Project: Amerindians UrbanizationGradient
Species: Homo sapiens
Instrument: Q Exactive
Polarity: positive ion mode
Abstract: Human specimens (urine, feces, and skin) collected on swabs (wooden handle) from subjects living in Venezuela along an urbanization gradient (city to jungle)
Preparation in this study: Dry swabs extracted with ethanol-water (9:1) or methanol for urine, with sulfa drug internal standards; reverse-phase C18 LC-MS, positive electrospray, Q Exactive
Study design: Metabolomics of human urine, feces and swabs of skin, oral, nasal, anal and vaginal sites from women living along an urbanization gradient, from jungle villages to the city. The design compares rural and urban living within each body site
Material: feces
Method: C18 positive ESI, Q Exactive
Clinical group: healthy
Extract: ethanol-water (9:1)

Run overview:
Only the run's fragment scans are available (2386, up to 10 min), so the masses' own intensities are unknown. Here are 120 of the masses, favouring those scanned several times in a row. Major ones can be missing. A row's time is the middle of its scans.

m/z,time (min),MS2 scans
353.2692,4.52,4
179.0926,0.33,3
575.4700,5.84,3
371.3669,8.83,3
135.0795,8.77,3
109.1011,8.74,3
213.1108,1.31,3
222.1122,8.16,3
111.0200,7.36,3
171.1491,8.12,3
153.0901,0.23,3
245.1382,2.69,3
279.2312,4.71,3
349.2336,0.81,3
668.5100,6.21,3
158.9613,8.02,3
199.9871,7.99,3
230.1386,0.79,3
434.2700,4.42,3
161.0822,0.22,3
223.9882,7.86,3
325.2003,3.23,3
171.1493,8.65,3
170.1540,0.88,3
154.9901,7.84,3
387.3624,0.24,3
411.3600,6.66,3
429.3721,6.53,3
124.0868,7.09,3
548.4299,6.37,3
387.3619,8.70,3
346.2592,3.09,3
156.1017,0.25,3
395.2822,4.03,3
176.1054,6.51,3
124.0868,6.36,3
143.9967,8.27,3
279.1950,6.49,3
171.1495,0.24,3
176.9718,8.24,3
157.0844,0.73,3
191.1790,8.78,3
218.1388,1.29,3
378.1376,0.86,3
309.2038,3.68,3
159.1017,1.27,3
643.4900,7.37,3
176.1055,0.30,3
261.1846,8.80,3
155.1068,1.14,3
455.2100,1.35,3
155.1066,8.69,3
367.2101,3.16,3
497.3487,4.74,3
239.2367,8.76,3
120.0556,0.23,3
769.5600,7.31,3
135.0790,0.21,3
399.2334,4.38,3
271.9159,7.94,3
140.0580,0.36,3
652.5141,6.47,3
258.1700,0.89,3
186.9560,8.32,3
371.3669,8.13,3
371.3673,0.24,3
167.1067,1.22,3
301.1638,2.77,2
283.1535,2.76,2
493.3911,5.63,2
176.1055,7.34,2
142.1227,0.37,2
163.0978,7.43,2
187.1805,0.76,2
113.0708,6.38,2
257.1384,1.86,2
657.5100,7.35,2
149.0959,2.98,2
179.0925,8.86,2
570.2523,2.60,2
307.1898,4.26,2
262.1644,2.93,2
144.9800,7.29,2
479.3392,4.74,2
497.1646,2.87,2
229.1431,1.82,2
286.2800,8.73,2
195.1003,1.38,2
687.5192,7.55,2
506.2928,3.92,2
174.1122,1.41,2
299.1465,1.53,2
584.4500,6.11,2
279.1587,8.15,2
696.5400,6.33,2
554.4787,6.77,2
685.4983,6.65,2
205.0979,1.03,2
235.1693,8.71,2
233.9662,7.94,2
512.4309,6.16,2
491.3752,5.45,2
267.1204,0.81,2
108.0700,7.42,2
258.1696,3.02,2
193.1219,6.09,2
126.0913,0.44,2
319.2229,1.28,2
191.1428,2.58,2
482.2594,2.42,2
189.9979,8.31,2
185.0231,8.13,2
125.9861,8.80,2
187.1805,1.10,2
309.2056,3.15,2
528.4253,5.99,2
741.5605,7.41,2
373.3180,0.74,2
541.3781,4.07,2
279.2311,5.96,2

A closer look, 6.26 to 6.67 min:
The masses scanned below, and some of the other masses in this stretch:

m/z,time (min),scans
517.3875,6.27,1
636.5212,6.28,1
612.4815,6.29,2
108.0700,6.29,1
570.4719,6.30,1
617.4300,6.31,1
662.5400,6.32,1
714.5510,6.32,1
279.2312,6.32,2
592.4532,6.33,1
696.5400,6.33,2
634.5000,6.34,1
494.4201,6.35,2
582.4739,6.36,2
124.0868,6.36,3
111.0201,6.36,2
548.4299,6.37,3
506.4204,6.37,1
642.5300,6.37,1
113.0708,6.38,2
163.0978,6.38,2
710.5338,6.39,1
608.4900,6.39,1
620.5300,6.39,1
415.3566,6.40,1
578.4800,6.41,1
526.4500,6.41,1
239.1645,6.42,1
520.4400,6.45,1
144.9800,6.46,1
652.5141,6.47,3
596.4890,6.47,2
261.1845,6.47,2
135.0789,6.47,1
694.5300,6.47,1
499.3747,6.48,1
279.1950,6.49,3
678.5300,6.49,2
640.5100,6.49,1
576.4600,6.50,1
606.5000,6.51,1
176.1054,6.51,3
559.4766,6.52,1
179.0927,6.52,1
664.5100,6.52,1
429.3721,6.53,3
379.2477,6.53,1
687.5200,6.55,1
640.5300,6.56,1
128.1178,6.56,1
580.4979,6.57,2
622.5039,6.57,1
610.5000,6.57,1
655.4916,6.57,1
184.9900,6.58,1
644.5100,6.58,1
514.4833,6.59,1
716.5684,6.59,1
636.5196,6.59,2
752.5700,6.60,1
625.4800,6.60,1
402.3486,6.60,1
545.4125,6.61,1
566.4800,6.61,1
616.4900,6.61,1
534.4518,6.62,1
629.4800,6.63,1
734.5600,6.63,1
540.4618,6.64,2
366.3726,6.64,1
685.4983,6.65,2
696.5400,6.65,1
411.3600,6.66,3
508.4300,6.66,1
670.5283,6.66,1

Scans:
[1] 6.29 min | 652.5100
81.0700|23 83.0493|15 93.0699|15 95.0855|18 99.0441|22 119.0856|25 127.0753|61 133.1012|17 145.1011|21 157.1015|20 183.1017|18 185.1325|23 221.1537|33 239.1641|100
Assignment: Best ion formula, uncertain: C38H70NO7+. A better scan would help confirm this. Confidence 0.67.
Fragment ions: m/z 81.0700 C6H9+ | m/z 83.0493 C5H7O+ | m/z 93.0699 C7H9+ | m/z 95.0855 C7H11+ | m/z 99.0441 C5H7O2+ | m/z 119.0856 C9H11+ | m/z 127.0753 C7H11O2+ | m/z 157.1015 C12H13+ | m/z 183.1017 C10H15O3+ | m/z 185.1325 C14H17+ | m/z 221.1537 C14H21O2+ | m/z 239.1641 C14H23O3+

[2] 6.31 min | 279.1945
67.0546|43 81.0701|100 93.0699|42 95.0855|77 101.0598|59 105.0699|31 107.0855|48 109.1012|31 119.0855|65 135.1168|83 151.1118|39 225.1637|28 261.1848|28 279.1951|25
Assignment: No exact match. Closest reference: b-Caryophyllene oxide, C=C1CCC2OC2(C)CCC2C1CC2(C)C ([M+H]+ 221.1900), shifted by +58.0055 (+C2H2O2). So [M+H]+ of C17H26O3. The scaffold is a hypothesis.
Fragment ions: m/z 67.0546 C5H7+ | m/z 81.0701 C6H9+ | m/z 93.0699 C7H9+ | m/z 95.0855 C7H11+ | m/z 105.0699 C8H9+ | m/z 107.0855 C8H11+ | m/z 109.1012 C8H13+ | m/z 119.0855 C9H11+ | m/z 151.1118 C10H15O+ | m/z 261.1848 C17H25O2+ loss of H2O | m/z 279.1951 C17H27O3+ precursor

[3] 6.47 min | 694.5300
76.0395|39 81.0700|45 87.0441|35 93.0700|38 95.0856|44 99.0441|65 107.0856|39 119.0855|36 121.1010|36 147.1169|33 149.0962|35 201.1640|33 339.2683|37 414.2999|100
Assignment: Fragments with one fitting formula: 119.0855 C9H11+, 107.0856 C8H11+, 95.0856 C7H11+, 93.0700 C7H9+, 87.0441 C4H7O2+, 81.0700 C6H9+, 76.0395 C2H6NO2+.

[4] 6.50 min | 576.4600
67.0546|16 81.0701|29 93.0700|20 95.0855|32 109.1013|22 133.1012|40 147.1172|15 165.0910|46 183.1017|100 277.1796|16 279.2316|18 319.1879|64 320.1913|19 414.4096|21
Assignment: Precursor loses C6H10O5 to 414.4096. Fragments with one fitting formula: 109.1013 C8H13+, 95.0855 C7H11+, 93.0700 C7H9+, 81.0701 C6H9+, 67.0546 C5H7+.

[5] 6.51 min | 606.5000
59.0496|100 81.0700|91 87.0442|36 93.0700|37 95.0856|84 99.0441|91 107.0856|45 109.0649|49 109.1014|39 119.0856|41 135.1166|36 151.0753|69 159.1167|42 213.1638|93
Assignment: Fragments with one fitting formula: 159.1167 C12H15+, 119.0856 C9H11+, 109.1014 C8H13+, 107.0856 C8H11+, 95.0856 C7H11+, 93.0700 C7H9+, 87.0442 C4H7O2+, 81.0700 C6H9+, 59.0496 C3H7O+.

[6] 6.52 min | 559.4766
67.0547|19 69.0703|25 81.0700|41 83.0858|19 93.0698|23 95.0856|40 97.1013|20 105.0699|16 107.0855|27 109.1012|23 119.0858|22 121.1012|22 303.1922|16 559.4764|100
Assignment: Fragments with one fitting formula: 119.0858 C9H11+, 109.1012 C8H13+, 107.0855 C8H11+, 105.0699 C8H9+, 97.1013 C7H13+, 95.0856 C7H11+, 93.0698 C7H9+, 83.0858 C6H11+, 81.0700 C6H9+, 69.0703 C5H9+, 67.0547 C5H7+.

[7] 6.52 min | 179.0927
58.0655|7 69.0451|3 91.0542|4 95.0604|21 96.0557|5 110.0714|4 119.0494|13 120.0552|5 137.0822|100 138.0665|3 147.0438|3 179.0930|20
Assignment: The ion is C8H11N4O+. Confidence 0.99.
Fragment ions: m/z 58.0655 C3H8N+ | m/z 95.0604 C5H7N2+ loss of C3H4N2O | m/z 96.0557 C4H6N3+ loss of C4H5NO | m/z 110.0714 C5H8N3+ loss of C3H3NO | m/z 137.0822 C6H9N4+ loss of C2H2O | m/z 179.0930 C8H11N4O+ precursor

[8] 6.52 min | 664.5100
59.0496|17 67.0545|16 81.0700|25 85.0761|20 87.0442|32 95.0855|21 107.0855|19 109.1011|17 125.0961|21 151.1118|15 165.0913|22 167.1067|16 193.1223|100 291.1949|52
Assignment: Fragments with one fitting formula: 109.1011 C8H13+, 107.0855 C8H11+, 95.0855 C7H11+, 87.0442 C4H7O2+, 85.0761 C4H9N2+, 81.0700 C6H9+, 67.0545 C5H7+, 59.0496 C3H7O+. Candidate ion formulas, none certain: C39H70NO7+, score 0.14.

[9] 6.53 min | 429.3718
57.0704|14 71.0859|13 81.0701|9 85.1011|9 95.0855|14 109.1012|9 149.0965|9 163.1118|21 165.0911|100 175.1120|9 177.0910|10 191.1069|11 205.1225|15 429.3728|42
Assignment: The ion is C29H49O2+. Confidence 0.99.
Fragment ions: m/z 57.0704 C4H9+ | m/z 71.0859 C5H11+ | m/z 81.0701 C6H9+ | m/z 85.1011 C6H13+ | m/z 95.0855 C7H11+ | m/z 109.1012 C8H13+ | m/z 149.0965 C10H13O+ | m/z 163.1118 C11H15O+ | m/z 165.0911 C10H13O2+ | m/z 175.1120 C12H15O+ | m/z 177.0910 C11H13O2+ | m/z 191.1069 C12H15O2+ | m/z 205.1225 C13H17O2+ | m/z 429.3728 C29H49O2+ precursor

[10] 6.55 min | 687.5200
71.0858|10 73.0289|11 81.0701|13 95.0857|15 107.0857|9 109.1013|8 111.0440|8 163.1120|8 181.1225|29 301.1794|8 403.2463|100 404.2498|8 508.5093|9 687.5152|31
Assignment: Fragments with one fitting formula: 109.1013 C8H13+, 107.0857 C8H11+, 95.0857 C7H11+, 81.0701 C6H9+, 73.0289 C3H5O2+, 71.0858 C5H11+.

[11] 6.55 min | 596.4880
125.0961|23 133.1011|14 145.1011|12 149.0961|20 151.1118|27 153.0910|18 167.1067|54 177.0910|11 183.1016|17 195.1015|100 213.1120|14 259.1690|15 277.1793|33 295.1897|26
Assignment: C35H66NO6+; most likely C35H62O6 as [M+NH4]+. No structure assigned. Confidence 0.95.
Fragment ions: m/z 149.0961 C10H13O+ | m/z 151.1118 C10H15O+ | m/z 153.0910 C9H13O2+ | m/z 167.1067 C10H15O2+ | m/z 177.0910 C11H13O2+ | m/z 183.1016 C10H15O3+ | m/z 195.1015 C11H15O3+ | m/z 213.1120 C11H17O4+ | m/z 259.1690 C17H23O2+ | m/z 277.1793 C17H25O3+ | m/z 295.1897 C17H27O4+

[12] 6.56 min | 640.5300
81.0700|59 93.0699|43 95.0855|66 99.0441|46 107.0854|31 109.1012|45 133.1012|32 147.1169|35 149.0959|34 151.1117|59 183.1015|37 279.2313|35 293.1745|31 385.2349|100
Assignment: Candidate ion formulas, none certain: C41H70NO4+, score 0.55. If right, neutral C41H66O4, [M+NH4]+. Under C41H70NO4+: peaks explained: 385.2349 C24H33O4+, 293.1745 C17H25O4+, 279.2313 C18H31O2+, 183.1015 C10H15O3+, 151.1117 C10H15O+, 149.0959 C10H13O+, 109.1012 C8H13+, 107.0854 C8H11+, 99.0441 C5H7O2+, 95.0855 C7H11+, 93.0699 C7H9+, 81.0700 C6H9+.

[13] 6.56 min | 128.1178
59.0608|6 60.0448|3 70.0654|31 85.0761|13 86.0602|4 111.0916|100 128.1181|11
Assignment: The ion is C6H14N3+. Confidence 1.00.
Fragment ions: m/z 59.0608 C2H7N2+ loss of C4H7N | m/z 70.0654 C4H8N+ loss of C2H6N2 | m/z 85.0761 C4H9N2+ loss of C2H5N | m/z 111.0916 C6H11N2+ loss of NH3 | m/z 128.1181 C6H14N3+ precursor
Possible structures for C6H13N3 [M+H]+ (probability): 2-(2-methyl-4,5-dihydroimidazol-1-yl)ethanamine, CC1=NCCN1CCN, p=10% | something else, p=90%

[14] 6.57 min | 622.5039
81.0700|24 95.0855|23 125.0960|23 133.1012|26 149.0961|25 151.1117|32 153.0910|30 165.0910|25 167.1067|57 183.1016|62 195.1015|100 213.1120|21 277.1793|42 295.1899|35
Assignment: Candidate ion formulas, none certain: C37H68NO6+, score 0.70. If right, neutral C37H64O6, [M+NH4]+. Under C37H68NO6+: fragments: 295.1899 C17H27O4+, 277.1793 C17H25O3+, 213.1120 C11H17O4+, 195.1015 C11H15O3+, 183.1016 C10H15O3+, 167.1067 C10H15O2+, 165.0910 C10H13O2+, 153.0910 C9H13O2+, 151.1117 C10H15O+, 149.0961 C10H13O+, 95.0855 C7H11+, 81.0700 C6H9+.

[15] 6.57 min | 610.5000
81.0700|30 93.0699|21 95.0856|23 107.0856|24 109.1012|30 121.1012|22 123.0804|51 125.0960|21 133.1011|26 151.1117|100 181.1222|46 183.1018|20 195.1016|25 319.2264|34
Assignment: Fragments with one fitting formula: 109.1012 C8H13+, 107.0856 C8H11+, 95.0856 C7H11+, 93.0699 C7H9+, 81.0700 C6H9+. Candidate ion formulas, none certain: C36H68NO6+, score 0.28.

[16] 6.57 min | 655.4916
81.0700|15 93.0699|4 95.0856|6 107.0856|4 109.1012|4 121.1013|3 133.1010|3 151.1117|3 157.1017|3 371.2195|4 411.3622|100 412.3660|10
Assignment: Fragments with one fitting formula: 95.0856 C7H11+, 81.0700 C6H9+.

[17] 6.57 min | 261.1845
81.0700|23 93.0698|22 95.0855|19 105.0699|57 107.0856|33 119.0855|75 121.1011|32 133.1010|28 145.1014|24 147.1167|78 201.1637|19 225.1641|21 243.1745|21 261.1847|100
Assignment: This mass peaks at the same time as that of scan 2, and the two masses fit one molecule, C17H26O3, as [M+H]+ there and [M+H-H2O]+ here. That would make the ion C17H25O2+.
Fragment ions: m/z 81.0700 C6H9+ | m/z 93.0698 C7H9+ | m/z 95.0855 C7H11+ | m/z 105.0699 C8H9+ | m/z 107.0856 C8H11+ | m/z 119.0855 C9H11+ | m/z 201.1637 C15H21+ loss of C2H4O2 | m/z 225.1641 C17H21+ loss of 2 H2O | m/z 243.1745 C17H23O+ loss of H2O | m/z 261.1847 C17H25O2+ precursor

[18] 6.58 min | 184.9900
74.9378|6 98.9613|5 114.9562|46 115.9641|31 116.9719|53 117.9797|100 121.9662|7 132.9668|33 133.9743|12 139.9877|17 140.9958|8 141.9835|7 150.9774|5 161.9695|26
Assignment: Likely inorganic or metal-containing ion. Confidence 0.80.

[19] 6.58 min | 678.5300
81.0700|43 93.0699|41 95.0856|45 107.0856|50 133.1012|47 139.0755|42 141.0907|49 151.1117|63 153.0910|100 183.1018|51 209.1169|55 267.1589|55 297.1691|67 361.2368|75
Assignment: Best ion formula, uncertain: C40H72NO7+. Confidence 0.72.
Fragment ions: m/z 81.0700 C6H9+ | m/z 93.0699 C7H9+ | m/z 95.0856 C7H11+ | m/z 107.0856 C8H11+ | m/z 139.0755 C8H11O2+ | m/z 141.0907 C8H13O2+ | m/z 151.1117 C10H15O+ | m/z 153.0910 C9H13O2+ | m/z 183.1018 C10H15O3+ | m/z 209.1169 C12H17O3+ | m/z 267.1589 C15H23O4+ | m/z 297.1691 C16H25O5+ | m/z 361.2368 C22H33O4+

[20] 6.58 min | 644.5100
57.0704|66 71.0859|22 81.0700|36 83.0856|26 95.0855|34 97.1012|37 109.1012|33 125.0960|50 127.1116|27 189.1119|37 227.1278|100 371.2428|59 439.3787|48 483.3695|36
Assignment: C36H70NO8+; most likely C36H66O8 as [M+NH4]+. No structure assigned. Confidence 0.98.
Fragment ions: m/z 57.0704 C4H9+ | m/z 71.0859 C5H11+ | m/z 81.0700 C6H9+ | m/z 83.0856 C6H11+ | m/z 95.0855 C7H11+ | m/z 97.1012 C7H13+ | m/z 109.1012 C8H13+ | m/z 127.1116 C8H15O+ | m/z 189.1119 C9H17O4+ | m/z 227.1278 C12H19O4+ | m/z 371.2428 C20H35O6+ | m/z 439.3787 C27H51O4+ | m/z 483.3695 C28H51O6+

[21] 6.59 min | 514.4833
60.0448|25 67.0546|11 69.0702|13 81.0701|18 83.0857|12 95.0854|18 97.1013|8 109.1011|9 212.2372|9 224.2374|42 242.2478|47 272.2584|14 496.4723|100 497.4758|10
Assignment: A weak lead: Cer 31:0;O3, C31H63NO4, [M+H]+. Confidence 0.67.
Fragment ions: m/z 60.0448 C2H6NO+ | m/z 67.0546 C5H7+ | m/z 69.0702 C5H9+ | m/z 81.0701 C6H9+ | m/z 83.0857 C6H11+ | m/z 95.0854 C7H11+ | m/z 97.1013 C7H13+ | m/z 109.1011 C8H13+ | m/z 212.2372 C14H30N+ | m/z 224.2374 C15H30N+ | m/z 242.2478 C15H32NO+ | m/z 272.2584 C16H34NO2+ | m/z 496.4723 C31H62NO3+ loss of H2O

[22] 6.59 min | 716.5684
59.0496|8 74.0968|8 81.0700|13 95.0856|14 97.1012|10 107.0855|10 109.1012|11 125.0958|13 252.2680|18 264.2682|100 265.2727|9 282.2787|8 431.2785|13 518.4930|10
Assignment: A weak lead: HexCer 34:1;O3, C40H77NO9, [M+H]+. Confidence 0.69.
Fragment ions: m/z 59.0496 C3H7O+ | m/z 74.0968 C4H12N+ | m/z 81.0700 C6H9+ | m/z 95.0856 C7H11+ | m/z 97.1012 C7H13+ | m/z 107.0855 C8H11+ | m/z 109.1012 C8H13+ | m/z 252.2680 C17H34N+ | m/z 264.2682 C18H34N+ | m/z 282.2787 C18H36NO+ | m/z 518.4930 C34H64NO2+

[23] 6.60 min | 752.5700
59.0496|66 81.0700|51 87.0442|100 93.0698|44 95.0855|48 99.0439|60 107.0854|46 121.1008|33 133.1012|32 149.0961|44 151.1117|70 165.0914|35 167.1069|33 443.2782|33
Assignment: Fragments with one fitting formula: 107.0854 C8H11+, 95.0855 C7H11+, 93.0698 C7H9+, 87.0442 C4H7O2+, 81.0700 C6H9+, 59.0496 C3H7O+.

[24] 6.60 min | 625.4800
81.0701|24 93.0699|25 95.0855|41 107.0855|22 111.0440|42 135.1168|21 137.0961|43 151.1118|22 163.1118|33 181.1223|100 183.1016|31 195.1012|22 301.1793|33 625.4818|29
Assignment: Best ion formula, uncertain: C38H66NaO5+. Another ion of the same compound would help confirm this. Confidence 0.74.
Fragment ions: m/z 81.0701 C6H9+ | m/z 93.0699 C7H9+ | m/z 95.0855 C7H11+ | m/z 107.0855 C8H11+ | m/z 111.0440 C6H7O2+ | m/z 137.0961 C9H13O+ | m/z 151.1118 C10H15O+ | m/z 163.1118 C11H15O+ | m/z 181.1223 C11H17O2+ | m/z 183.1016 C10H15O3+ | m/z 195.1012 C11H15O3+ | m/z 625.4818 C38H66NaO5+ precursor

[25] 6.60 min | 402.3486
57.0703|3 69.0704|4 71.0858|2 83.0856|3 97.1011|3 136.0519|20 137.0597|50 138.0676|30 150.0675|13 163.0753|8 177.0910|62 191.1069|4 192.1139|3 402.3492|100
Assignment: Fragments with one fitting formula: 83.0856 C6H11+, 69.0704 C5H9+. Candidate ion formulas, none certain: C23H49NO2P+, score 0.10.

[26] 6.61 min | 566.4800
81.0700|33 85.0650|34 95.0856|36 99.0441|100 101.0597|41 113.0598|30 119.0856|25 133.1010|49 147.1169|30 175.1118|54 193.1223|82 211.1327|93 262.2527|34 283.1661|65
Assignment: Fragments with one fitting formula: 119.0856 C9H11+, 95.0856 C7H11+, 81.0700 C6H9+.

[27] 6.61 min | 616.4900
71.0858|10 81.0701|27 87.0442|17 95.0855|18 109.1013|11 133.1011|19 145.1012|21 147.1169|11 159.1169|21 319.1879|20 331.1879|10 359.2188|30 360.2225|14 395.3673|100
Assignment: Best ion formula, uncertain: C36H67NNaO5+. Another ion of the same compound would help confirm this. Confidence 0.71.
Fragment ions: m/z 71.0858 C5H11+ | m/z 81.0701 C6H9+ | m/z 87.0442 C4H7O2+ | m/z 95.0855 C7H11+ | m/z 109.1013 C8H13+ | m/z 159.1169 C12H15+ | m/z 319.1879 C17H28NaO4+ | m/z 331.1879 C18H28NaO4+ | m/z 359.2188 C20H32NaO4+

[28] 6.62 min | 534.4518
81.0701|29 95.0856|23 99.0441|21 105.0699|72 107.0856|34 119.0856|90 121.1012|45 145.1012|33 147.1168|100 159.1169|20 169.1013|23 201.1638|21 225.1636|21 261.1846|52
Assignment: C33H60NO4+; most likely C33H56O4 as [M+NH4]+. No structure assigned. Confidence 0.86.
Fragment ions: m/z 81.0701 C6H9+ | m/z 95.0856 C7H11+ | m/z 99.0441 C5H7O2+ | m/z 105.0699 C8H9+ | m/z 107.0856 C8H11+ | m/z 119.0856 C9H11+ | m/z 159.1169 C12H15+ | m/z 169.1013 C13H13+ | m/z 201.1638 C15H21+ | m/z 225.1636 C17H21+ | m/z 261.1846 C17H25O2+

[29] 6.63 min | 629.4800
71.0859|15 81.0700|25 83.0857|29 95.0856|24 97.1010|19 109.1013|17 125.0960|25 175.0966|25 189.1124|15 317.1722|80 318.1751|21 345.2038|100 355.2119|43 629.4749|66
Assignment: Fragments with one fitting formula: 109.1013 C8H13+, 97.1010 C7H13+, 95.0856 C7H11+, 83.0857 C6H11+, 81.0700 C6H9+, 71.0859 C5H11+.

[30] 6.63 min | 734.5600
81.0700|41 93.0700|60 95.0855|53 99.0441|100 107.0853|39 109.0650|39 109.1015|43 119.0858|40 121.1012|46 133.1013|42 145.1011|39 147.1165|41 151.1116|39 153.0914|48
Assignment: Fragments with one fitting formula: 119.0858 C9H11+, 109.1015 C8H13+, 107.0853 C8H11+, 95.0855 C7H11+, 93.0700 C7H9+, 81.0700 C6H9+. Candidate ion formulas, none certain: C43H76NO8+, score 0.12.

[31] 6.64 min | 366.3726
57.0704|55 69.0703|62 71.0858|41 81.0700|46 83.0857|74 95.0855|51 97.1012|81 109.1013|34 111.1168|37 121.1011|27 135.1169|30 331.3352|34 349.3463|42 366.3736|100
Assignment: C24H48NO+; most likely C24H47NO as [M+H]+. No structure assigned. Confidence 0.95.
Fragment ions: m/z 57.0704 C4H9+ | m/z 69.0703 C5H9+ | m/z 71.0858 C5H11+ | m/z 81.0700 C6H9+ | m/z 83.0857 C6H11+ | m/z 95.0855 C7H11+ | m/z 97.1012 C7H13+ | m/z 109.1013 C8H13+ | m/z 111.1168 C8H15+ | m/z 331.3352 C24H43+ loss of H2O + NH3 | m/z 349.3463 C24H45O+ loss of NH3 | m/z 366.3736 C24H48NO+ precursor

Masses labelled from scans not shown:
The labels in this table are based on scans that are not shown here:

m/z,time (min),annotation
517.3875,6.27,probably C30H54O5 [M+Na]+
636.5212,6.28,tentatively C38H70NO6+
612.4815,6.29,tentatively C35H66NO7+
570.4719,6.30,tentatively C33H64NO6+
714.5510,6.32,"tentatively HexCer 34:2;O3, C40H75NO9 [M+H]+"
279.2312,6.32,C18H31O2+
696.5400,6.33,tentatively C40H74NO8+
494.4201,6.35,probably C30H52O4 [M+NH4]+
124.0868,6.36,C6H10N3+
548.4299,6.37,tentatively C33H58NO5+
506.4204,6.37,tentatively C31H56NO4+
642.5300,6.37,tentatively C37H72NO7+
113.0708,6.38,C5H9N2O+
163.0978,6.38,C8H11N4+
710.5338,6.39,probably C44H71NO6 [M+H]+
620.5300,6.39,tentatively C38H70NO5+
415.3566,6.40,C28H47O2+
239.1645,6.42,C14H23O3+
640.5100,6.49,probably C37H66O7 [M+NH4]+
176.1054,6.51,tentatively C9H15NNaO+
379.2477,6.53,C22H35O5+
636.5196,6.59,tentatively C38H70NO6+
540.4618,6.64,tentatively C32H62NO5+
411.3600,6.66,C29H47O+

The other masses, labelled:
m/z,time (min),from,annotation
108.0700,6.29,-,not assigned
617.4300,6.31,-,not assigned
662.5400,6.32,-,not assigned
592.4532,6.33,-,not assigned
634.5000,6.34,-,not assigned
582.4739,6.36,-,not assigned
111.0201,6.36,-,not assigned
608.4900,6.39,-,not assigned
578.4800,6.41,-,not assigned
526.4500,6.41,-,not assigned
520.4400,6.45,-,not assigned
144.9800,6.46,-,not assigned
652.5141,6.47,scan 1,tentatively C38H70NO7+
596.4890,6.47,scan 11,probably C35H62O6 [M+NH4]+
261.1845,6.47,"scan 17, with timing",probably [M+H-H2O]+ of the molecule that gives 279.1950 (C17H26O3)
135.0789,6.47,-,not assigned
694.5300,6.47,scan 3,not assigned
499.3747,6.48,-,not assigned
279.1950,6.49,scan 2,probably C17H26O3 [M+H]+
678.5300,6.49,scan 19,tentatively C40H72NO7+
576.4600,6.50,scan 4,not assigned
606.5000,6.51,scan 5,not assigned
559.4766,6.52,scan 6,not assigned
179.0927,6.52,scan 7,C8H11N4O+
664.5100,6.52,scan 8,not assigned
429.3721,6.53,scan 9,C29H49O2+
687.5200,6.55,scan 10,not assigned
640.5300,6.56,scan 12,not assigned
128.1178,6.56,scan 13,C6H14N3+
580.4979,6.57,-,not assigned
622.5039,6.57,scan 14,not assigned
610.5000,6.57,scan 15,not assigned
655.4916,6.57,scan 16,not assigned
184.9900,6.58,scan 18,probably an inorganic or metal-containing ion
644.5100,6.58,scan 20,probably C36H66O8 [M+NH4]+
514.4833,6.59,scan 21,"tentatively Cer 31:0;O3, C31H63NO4 [M+H]+"
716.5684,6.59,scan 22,"tentatively HexCer 34:1;O3, C40H77NO9 [M+H]+"
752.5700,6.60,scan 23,not assigned
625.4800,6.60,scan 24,tentatively C38H66NaO5+
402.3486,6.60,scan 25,not assigned
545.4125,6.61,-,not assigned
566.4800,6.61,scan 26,not assigned
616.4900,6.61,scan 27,tentatively C36H67NNaO5+
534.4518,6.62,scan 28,probably C33H56O4 [M+NH4]+
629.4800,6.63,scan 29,not assigned
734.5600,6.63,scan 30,not assigned
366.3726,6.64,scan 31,probably C24H47NO [M+H]+
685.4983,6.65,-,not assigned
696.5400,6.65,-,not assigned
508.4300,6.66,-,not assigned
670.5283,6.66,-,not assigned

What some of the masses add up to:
- At 6.49 min, 2 masses probably come from one molecule, C17H26O3: 279.1950 [M+H]+ and 261.1845 [M+H-H2O]+.